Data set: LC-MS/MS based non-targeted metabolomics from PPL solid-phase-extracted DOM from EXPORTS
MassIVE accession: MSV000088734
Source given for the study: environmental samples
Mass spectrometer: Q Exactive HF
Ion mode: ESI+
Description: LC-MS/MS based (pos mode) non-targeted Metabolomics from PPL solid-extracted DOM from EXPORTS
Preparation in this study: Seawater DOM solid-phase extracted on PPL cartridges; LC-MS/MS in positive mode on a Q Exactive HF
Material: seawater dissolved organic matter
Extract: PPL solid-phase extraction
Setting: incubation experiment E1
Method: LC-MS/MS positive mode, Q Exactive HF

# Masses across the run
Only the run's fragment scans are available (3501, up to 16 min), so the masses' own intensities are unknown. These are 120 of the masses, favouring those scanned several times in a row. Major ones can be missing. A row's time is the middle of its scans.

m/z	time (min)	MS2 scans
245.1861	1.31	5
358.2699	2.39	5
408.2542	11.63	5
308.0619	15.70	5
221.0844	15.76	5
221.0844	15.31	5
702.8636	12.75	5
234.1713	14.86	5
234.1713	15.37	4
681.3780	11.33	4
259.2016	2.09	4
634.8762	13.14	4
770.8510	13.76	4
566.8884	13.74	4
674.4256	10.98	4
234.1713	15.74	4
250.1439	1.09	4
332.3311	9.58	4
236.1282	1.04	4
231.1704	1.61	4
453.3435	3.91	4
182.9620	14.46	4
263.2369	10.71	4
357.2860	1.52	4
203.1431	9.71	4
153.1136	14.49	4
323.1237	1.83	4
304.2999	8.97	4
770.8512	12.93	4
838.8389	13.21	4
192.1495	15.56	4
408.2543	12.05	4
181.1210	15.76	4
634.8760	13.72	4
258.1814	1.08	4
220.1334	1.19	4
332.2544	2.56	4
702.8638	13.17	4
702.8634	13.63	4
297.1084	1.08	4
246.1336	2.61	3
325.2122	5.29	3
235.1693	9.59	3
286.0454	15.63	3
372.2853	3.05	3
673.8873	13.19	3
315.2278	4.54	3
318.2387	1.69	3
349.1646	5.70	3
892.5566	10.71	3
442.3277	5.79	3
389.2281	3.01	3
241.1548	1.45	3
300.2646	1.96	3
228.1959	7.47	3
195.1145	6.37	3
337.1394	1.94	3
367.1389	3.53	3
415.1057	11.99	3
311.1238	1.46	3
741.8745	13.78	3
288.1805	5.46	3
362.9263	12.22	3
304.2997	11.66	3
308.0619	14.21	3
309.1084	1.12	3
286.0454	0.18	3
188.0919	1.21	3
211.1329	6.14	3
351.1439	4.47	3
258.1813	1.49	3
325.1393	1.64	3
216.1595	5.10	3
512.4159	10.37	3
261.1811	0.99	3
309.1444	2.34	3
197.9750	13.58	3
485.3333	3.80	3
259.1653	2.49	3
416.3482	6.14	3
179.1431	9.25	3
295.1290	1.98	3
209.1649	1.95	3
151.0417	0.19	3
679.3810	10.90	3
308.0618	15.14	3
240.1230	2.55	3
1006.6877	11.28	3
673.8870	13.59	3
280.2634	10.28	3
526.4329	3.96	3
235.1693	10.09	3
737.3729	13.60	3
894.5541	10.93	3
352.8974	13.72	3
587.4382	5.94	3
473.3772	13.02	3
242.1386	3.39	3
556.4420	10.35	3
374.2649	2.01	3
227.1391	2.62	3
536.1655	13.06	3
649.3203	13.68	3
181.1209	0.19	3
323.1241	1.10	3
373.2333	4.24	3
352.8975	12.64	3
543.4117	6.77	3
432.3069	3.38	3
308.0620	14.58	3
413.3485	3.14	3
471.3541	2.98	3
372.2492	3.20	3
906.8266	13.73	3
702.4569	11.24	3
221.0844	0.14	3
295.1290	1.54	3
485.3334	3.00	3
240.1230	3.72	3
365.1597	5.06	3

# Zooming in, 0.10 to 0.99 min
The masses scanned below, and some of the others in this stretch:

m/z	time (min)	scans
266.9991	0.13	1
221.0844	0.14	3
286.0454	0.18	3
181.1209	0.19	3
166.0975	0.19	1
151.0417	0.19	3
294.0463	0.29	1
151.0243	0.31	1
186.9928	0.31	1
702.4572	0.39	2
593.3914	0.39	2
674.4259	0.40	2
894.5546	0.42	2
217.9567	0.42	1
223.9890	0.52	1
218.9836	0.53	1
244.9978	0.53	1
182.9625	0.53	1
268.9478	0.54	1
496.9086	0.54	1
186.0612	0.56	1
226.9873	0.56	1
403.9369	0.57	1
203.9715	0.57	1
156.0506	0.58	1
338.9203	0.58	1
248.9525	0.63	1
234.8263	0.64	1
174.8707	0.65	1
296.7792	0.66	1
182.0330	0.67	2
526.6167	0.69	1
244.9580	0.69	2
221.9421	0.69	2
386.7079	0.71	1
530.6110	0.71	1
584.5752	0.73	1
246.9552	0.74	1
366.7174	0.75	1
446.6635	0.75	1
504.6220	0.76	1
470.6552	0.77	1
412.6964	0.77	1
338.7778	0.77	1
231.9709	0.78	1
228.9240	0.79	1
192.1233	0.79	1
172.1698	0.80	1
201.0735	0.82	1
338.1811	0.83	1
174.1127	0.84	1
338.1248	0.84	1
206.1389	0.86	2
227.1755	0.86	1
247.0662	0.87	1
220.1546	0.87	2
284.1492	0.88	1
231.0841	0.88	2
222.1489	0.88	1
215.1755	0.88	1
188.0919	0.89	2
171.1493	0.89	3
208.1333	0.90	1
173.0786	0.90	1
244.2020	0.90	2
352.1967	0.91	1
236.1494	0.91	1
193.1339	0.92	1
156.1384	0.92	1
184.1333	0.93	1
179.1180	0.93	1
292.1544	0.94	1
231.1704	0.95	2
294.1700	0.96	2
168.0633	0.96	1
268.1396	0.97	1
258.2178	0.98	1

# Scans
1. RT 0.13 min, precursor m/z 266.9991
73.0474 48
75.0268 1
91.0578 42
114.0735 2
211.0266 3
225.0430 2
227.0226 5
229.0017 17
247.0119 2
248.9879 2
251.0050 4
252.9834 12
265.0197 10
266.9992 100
Reads as metal adduct ion. (p = 0.59)

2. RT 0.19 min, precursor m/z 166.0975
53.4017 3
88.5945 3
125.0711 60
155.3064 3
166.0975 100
Composition C8H12N3O+; not identified further. A better scan would help confirm this. (p = 0.97).
Annotated peaks: 125.0711 C6H9N2O+ (C2H3N lost); 166.0975 C8H12N3O+ precursor

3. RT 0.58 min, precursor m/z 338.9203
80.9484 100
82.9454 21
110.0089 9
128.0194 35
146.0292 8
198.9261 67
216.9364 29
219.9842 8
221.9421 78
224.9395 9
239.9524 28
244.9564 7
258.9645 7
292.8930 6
Reads as inorganic or metal-containing ion. (p = 0.65)

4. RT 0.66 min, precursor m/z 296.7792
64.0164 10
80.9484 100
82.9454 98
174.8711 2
Reads as inorganic or metal-containing ion. (p = 0.80)

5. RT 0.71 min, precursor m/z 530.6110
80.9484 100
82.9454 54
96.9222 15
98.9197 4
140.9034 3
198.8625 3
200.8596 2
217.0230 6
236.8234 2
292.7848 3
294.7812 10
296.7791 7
Reads as inorganic or metal-containing ion. (p = 0.80)

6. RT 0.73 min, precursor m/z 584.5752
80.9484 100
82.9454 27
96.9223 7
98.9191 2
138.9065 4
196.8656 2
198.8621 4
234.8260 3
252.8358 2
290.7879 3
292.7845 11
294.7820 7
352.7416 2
Reads as inorganic or metal-containing ion. (p = 0.80)

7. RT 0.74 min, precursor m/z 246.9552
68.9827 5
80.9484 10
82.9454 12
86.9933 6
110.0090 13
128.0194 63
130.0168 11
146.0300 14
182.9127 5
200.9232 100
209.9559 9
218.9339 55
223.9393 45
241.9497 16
Reads as inorganic or metal-containing ion. (p = 0.80)

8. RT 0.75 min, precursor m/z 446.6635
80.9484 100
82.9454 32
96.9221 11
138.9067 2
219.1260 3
Reads as inorganic or metal-containing ion. (p = 0.80)

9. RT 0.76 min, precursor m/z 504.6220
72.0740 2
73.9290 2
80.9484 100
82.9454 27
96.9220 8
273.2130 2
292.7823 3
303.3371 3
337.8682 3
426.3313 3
Reads as inorganic or metal-containing ion. (p = 0.80)

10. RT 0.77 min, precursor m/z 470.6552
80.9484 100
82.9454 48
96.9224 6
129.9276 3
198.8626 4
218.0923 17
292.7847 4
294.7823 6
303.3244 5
Reads as inorganic or metal-containing ion. (p = 0.80)

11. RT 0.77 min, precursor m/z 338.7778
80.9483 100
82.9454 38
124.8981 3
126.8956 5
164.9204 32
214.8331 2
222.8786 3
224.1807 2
Reads as inorganic or metal-containing ion. (p = 0.80)

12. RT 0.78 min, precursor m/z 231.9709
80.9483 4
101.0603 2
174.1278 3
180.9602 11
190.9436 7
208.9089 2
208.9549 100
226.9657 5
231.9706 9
Reads as inorganic or metal-containing ion. (p = 0.80)

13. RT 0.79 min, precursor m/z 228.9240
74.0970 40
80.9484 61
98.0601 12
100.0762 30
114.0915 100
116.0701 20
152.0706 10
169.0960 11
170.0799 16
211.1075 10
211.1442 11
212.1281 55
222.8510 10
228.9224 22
Reads as inorganic or metal-containing ion. A better scan would help confirm this. (p = 0.78)

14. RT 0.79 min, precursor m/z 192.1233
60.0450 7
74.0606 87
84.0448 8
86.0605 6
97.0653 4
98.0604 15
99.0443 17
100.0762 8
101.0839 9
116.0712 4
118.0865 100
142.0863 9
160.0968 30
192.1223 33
Composition C8H18NO4+; not identified further. (p = 1.00).
Annotated peaks: 60.0450 C2H6NO+; 74.0606 C3H8NO+; 84.0448 C4H6NO+; 86.0605 C4H8NO+; 97.0653 C6H9O+; 98.0604 C5H8NO+; 99.0443 C5H7O2+; 100.0762 C5H10NO+ (C3H8O3 lost); 116.0712 C5H10NO2+ (C3H8O2 lost); 118.0865 C5H12NO2+ (C3H6O2 lost); 142.0863 C7H12NO2+; 160.0968 C7H14NO3+ (CH4O lost); 192.1223 C8H18NO4+ precursor

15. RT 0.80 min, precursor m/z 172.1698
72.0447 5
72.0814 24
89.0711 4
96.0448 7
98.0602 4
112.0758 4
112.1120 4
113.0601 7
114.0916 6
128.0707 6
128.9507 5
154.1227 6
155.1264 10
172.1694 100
Ion C10H22NO+, likely [M+H]+ of C10H21NO; structure open.

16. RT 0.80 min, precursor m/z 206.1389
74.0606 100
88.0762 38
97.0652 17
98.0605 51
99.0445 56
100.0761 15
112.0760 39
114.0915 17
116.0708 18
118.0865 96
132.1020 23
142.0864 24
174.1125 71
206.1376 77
Composition C9H20NO4+; not identified further. (p = 1.00).
Annotated peaks: 74.0606 C3H8NO+; 88.0762 C4H10NO+; 97.0652 C6H9O+; 98.0605 C5H8NO+; 99.0445 C5H7O2+; 100.0761 C5H10NO+; 112.0760 C6H10NO+; 114.0915 C6H12NO+ (C3H8O3 lost); 116.0708 C5H10NO2+ (C4H10O2 lost); 118.0865 C5H12NO2+ (C4H8O2 lost); 132.1020 C6H14NO2+ (C3H6O2 lost); 142.0864 C7H12NO2+; 174.1125 C8H16NO3+ (CH4O lost); 206.1376 C9H20NO4+ precursor

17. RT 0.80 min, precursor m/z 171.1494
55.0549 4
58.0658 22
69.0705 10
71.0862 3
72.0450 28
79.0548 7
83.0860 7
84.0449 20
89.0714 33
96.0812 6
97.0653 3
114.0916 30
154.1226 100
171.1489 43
Composition C9H19N2O+; not identified further. (p = 0.99).
Annotated peaks: 58.0658 C3H8N+; 69.0705 C5H9+; 72.0450 C3H6NO+ (C6H13N lost); 79.0548 C6H7+; 83.0860 C6H11+ (C3H8N2O lost); 84.0449 C4H6NO+ (C5H13N lost); 89.0714 C3H9N2O+ (C6H10 lost); 96.0812 C6H10N+ (C3H9NO lost); 114.0916 C6H12NO+ (C3H7N lost); 154.1226 C9H16NO+ (NH3 lost); 171.1489 C9H19N2O+ precursor

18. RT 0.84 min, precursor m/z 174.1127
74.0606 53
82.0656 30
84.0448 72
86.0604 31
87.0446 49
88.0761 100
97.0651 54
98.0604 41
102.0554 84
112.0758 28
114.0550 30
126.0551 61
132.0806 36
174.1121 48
Tentative composition C8H16NO3+. (p = 0.84).
Annotated peaks: 74.0606 C3H8NO+; 82.0656 C5H8N+ (C3H8O3 lost); 84.0448 C4H6NO+ (C4H10O2 lost); 86.0604 C4H8NO+ (C4H8O2 lost); 87.0446 C4H7O2+ (C4H9NO lost); 88.0761 C4H10NO+ (C4H6O2 lost); 97.0651 C6H9O+ (C2H7NO2 lost); 98.0604 C5H8NO+ (C3H8O2 lost); 102.0554 C4H8NO2+ (C4H8O lost); 112.0758 C6H10NO+ (C2H6O2 lost); 114.0550 C5H8NO2+ (C3H8O lost); 126.0551 C6H8NO2+; 174.1121 C8H16NO3+ precursor

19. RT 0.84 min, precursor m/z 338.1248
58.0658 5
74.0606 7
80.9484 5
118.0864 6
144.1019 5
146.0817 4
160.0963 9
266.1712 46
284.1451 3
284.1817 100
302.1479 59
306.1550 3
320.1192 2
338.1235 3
Losses from the precursor: HCl to 302.1479. Low-mass fragments fit 144.1019 C7H14NO2+, 118.0864 C5H12NO2+, 74.0606 C3H8NO+. No formula scored well. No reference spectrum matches.

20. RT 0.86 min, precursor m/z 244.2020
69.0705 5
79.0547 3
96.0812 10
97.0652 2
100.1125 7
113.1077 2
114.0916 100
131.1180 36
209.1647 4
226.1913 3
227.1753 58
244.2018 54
Composition C12H26N3O2+; not identified further. (p = 1.00).
Annotated peaks: 69.0705 C5H9+; 96.0812 C6H10N+; 100.1125 C6H14N+; 114.0916 C6H12NO+; 131.1180 C6H15N2O+; 209.1647 C12H21N2O+ (H2O + NH3 lost); 227.1753 C12H23N2O2+ (NH3 lost); 244.2018 C12H26N3O2+ precursor

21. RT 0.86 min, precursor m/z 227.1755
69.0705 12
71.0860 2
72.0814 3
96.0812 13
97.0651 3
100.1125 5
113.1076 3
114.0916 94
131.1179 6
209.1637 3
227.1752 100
Composition C12H23N2O2+; not identified further. (p = 0.98).
Annotated peaks: 69.0705 C5H9+; 96.0812 C6H10N+; 100.1125 C6H14N+; 114.0916 C6H12NO+; 131.1179 C6H15N2O+ (C6H8O lost); 227.1752 C12H23N2O2+ precursor

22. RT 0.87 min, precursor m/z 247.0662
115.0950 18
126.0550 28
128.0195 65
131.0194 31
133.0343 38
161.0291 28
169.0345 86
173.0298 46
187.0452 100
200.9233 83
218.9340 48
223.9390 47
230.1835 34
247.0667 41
Losses from the precursor: C2H4O2 to 187.0452. No formula scored well. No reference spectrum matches.

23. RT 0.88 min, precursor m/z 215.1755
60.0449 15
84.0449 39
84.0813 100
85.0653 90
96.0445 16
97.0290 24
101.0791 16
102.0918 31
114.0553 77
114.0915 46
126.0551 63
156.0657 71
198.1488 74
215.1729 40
Ion C11H23N2O2+, likely [M+H]+ of C11H22N2O2; structure open. (p = 0.94).
Chance of each structure for C11H22N2O2 [M+H]+: 0.43 6-amino-N-(4-oxopentyl)hexanamide, CC(=O)CCCNC(=O)CCCCCN; 0.57 something else
Annotated peaks: 60.0449 C2H6NO+; 84.0449 C4H6NO+; 84.0813 C5H10N+; 85.0653 C5H9O+; 96.0445 C5H6NO+; 97.0290 C5H5O2+; 102.0918 C5H12NO+; 114.0553 C5H8NO2+; 114.0915 C6H12NO+; 198.1488 C11H20NO2+ (NH3 lost)

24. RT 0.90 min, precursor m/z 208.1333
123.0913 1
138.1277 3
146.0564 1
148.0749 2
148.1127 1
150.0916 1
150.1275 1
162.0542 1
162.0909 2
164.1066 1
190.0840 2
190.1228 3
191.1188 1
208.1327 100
Composition C12H18NO2+; not identified further. (p = 0.96).
Annotated peaks: 138.1277 C9H16N+ (C3H2O2 lost); 148.1127 C10H14N+ (C2H4O2 lost); 150.0916 C9H12NO+ (C3H6O lost); 150.1275 C10H16N+ (C2H2O2 lost); 162.0909 C10H12NO+ (C2H6O lost); 164.1066 C10H14NO+ (C2H4O lost); 190.1228 C12H16NO+ (H2O lost); 208.1327 C12H18NO2+ precursor

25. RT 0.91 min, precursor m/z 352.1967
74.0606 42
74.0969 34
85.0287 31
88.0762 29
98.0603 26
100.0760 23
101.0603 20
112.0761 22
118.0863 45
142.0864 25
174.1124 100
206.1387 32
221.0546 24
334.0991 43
Ion C15H30NO8+, likely [M+H]+ of C15H29NO8; structure open. (p = 0.91). Likely class: Organooxygen compounds. A better scan would help confirm this.
Annotated peaks: 74.0606 C3H8NO+; 74.0969 C4H12N+; 85.0287 C4H5O2+; 88.0762 C4H10NO+; 98.0603 C5H8NO+; 100.0760 C5H10NO+; 101.0603 C5H9O2+; 112.0761 C6H10NO+; 118.0863 C5H12NO2+; 142.0864 C7H12NO2+; 174.1124 C8H16NO3+; 206.1387 C9H20NO4+

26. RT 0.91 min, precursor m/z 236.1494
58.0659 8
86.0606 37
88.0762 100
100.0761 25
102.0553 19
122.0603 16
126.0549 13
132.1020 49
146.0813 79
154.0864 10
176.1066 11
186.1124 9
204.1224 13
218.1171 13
Tentative composition C10H22NO5+. (p = 0.56).
Annotated peaks: 58.0659 C3H8N+; 86.0606 C4H8NO+; 88.0762 C4H10NO+; 100.0761 C5H10NO+; 102.0553 C4H8NO2+; 122.0603 C7H8NO+; 126.0549 C6H8NO2+; 132.1020 C6H14NO2+; 146.0813 C6H12NO3+ (C4H10O2 lost); 154.0864 C8H12NO2+; 186.1124 C9H16NO3+

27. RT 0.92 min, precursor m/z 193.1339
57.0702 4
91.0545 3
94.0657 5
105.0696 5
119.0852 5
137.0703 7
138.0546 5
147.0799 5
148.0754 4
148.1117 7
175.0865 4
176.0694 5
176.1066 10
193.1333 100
Tentative composition C11H17N2O+. (p = 0.54).
Annotated peaks: 57.0702 C4H9+; 91.0545 C7H7+; 94.0657 C6H8N+ (C5H9NO lost); 105.0696 C8H9+ (C3H8N2O lost); 119.0852 C9H11+ (C2H6N2O lost); 147.0799 C10H11O+ (CH6N2 lost); 148.0754 C9H10NO+ (C2H7N lost); 148.1117 C10H14N+ (CH3NO lost); 176.1066 C11H14NO+ (NH3 lost); 193.1333 C11H17N2O+ precursor

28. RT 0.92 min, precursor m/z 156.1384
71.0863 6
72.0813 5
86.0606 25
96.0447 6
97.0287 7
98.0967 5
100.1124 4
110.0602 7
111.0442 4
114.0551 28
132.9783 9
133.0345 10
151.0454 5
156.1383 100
Tentative composition C9H18NO+.

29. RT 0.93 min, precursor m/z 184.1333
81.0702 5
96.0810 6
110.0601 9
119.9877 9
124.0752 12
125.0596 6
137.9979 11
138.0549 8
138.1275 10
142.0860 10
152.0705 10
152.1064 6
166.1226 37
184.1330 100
Composition C10H18NO2+; not identified further. (p = 0.97).
Annotated peaks: 81.0702 C6H9+; 96.0810 C6H10N+ (C4H8O2 lost); 110.0601 C6H8NO+ (C4H10O lost); 124.0752 C7H10NO+ (C3H8O lost); 125.0596 C7H9O2+ (C3H9N lost); 138.1275 C9H16N+ (CH2O2 lost); 142.0860 C7H12NO2+ (C3H6 lost); 152.1064 C9H14NO+ (CH4O lost); 166.1226 C10H16NO+ (H2O lost); 184.1330 C10H18NO2+ precursor

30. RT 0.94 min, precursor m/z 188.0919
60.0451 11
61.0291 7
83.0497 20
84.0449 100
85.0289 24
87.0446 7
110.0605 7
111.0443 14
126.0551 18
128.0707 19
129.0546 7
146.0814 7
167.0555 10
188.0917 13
Composition C8H14NO4+; not identified further. (p = 1.00). Likely class: Organooxygen compounds.
Annotated peaks: 60.0451 C2H6NO+; 61.0291 C2H5O2+; 83.0497 C5H7O+; 84.0449 C4H6NO+; 85.0289 C4H5O2+; 87.0446 C4H7O2+; 110.0605 C6H8NO+ (C2H6O3 lost); 111.0443 C6H7O2+ (C2H7NO2 lost); 126.0551 C6H8NO2+ (C2H6O2 lost); 128.0707 C6H10NO2+ (C2H4O2 lost); 129.0546 C6H9O3+ (C2H5NO lost); 146.0814 C6H12NO3+ (C2H2O lost); 188.0917 C8H14NO4+ precursor

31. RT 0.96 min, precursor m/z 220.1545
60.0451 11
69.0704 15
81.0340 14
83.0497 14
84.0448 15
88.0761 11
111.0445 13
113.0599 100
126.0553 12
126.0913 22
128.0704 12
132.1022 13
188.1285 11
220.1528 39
Tentative composition C10H22NO4+. A better scan would help confirm this. (p = 0.77).
Annotated peaks: 60.0451 C2H6NO+; 69.0704 C5H9+; 81.0340 C5H5O+; 83.0497 C5H7O+; 84.0448 C4H6NO+; 88.0761 C4H10NO+; 111.0445 C6H7O2+; 113.0599 C6H9O2+; 126.0913 C7H12NO+; 132.1022 C6H14NO2+ (C4H8O2 lost); 188.1285 C9H18NO3+ (CH4O lost); 220.1528 C10H22NO4+ precursor

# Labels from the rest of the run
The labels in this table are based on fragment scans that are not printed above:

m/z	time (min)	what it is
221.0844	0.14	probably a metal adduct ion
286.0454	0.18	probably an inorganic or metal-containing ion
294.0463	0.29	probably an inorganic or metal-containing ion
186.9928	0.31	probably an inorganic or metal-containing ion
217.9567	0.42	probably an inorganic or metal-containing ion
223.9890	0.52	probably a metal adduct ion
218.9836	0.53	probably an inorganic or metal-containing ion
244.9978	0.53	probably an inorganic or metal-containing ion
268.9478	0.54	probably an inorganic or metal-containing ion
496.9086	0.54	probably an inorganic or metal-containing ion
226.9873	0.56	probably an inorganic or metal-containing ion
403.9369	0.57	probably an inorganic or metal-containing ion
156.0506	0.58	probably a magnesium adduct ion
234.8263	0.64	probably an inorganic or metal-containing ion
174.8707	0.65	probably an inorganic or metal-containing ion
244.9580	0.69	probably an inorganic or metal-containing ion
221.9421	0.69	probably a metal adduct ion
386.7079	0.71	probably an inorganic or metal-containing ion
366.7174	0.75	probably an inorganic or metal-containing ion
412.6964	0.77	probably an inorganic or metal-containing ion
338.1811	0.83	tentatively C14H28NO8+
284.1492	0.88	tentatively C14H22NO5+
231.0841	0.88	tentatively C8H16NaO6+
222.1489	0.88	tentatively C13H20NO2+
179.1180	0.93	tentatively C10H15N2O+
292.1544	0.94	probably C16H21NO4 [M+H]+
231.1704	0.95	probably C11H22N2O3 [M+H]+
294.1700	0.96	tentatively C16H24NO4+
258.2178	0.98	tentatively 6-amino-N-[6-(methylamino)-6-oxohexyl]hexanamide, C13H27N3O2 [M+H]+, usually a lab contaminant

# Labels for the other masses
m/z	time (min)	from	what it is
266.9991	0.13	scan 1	probably a metal adduct ion
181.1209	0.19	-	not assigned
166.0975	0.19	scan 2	probably C8H12N3O+
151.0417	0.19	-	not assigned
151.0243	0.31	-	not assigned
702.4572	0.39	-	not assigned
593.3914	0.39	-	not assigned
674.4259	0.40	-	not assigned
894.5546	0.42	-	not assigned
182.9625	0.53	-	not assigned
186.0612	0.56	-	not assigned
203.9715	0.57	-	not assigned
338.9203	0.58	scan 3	probably an inorganic or metal-containing ion
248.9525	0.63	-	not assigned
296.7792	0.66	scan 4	probably an inorganic or metal-containing ion
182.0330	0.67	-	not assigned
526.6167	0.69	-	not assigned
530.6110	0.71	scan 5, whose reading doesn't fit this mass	not assigned
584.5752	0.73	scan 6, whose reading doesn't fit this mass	not assigned
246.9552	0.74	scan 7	probably an inorganic or metal-containing ion
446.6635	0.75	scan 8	probably an inorganic or metal-containing ion
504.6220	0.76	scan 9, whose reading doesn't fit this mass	not assigned
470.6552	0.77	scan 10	probably an inorganic or metal-containing ion
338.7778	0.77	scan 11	probably an inorganic or metal-containing ion
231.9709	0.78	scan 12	probably an inorganic or metal-containing ion
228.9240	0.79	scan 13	probably an inorganic or metal-containing ion
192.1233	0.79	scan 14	C8H18NO4+
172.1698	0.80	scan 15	probably C10H21NO [M+H]+
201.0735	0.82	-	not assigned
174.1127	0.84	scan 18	tentatively C8H16NO3+
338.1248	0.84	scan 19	not assigned
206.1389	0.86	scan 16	C9H20NO4+
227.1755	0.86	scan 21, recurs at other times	C12H23N2O2+ (perhaps background, or a peak's tail)
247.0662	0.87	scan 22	not assigned
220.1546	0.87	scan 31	tentatively C10H22NO4+
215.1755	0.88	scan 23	probably C11H22N2O2 [M+H]+
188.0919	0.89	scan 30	C8H14NO4+
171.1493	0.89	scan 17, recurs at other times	C9H19N2O+ (perhaps background, or a peak's tail)
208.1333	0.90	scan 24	C12H18NO2+
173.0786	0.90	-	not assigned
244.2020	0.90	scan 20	C12H26N3O2+
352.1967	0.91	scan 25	probably C15H29NO8 [M+H]+
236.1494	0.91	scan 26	tentatively C10H22NO5+
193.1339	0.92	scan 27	tentatively C11H17N2O+
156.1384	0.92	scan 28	tentatively C9H18NO+
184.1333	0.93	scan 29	C10H18NO2+
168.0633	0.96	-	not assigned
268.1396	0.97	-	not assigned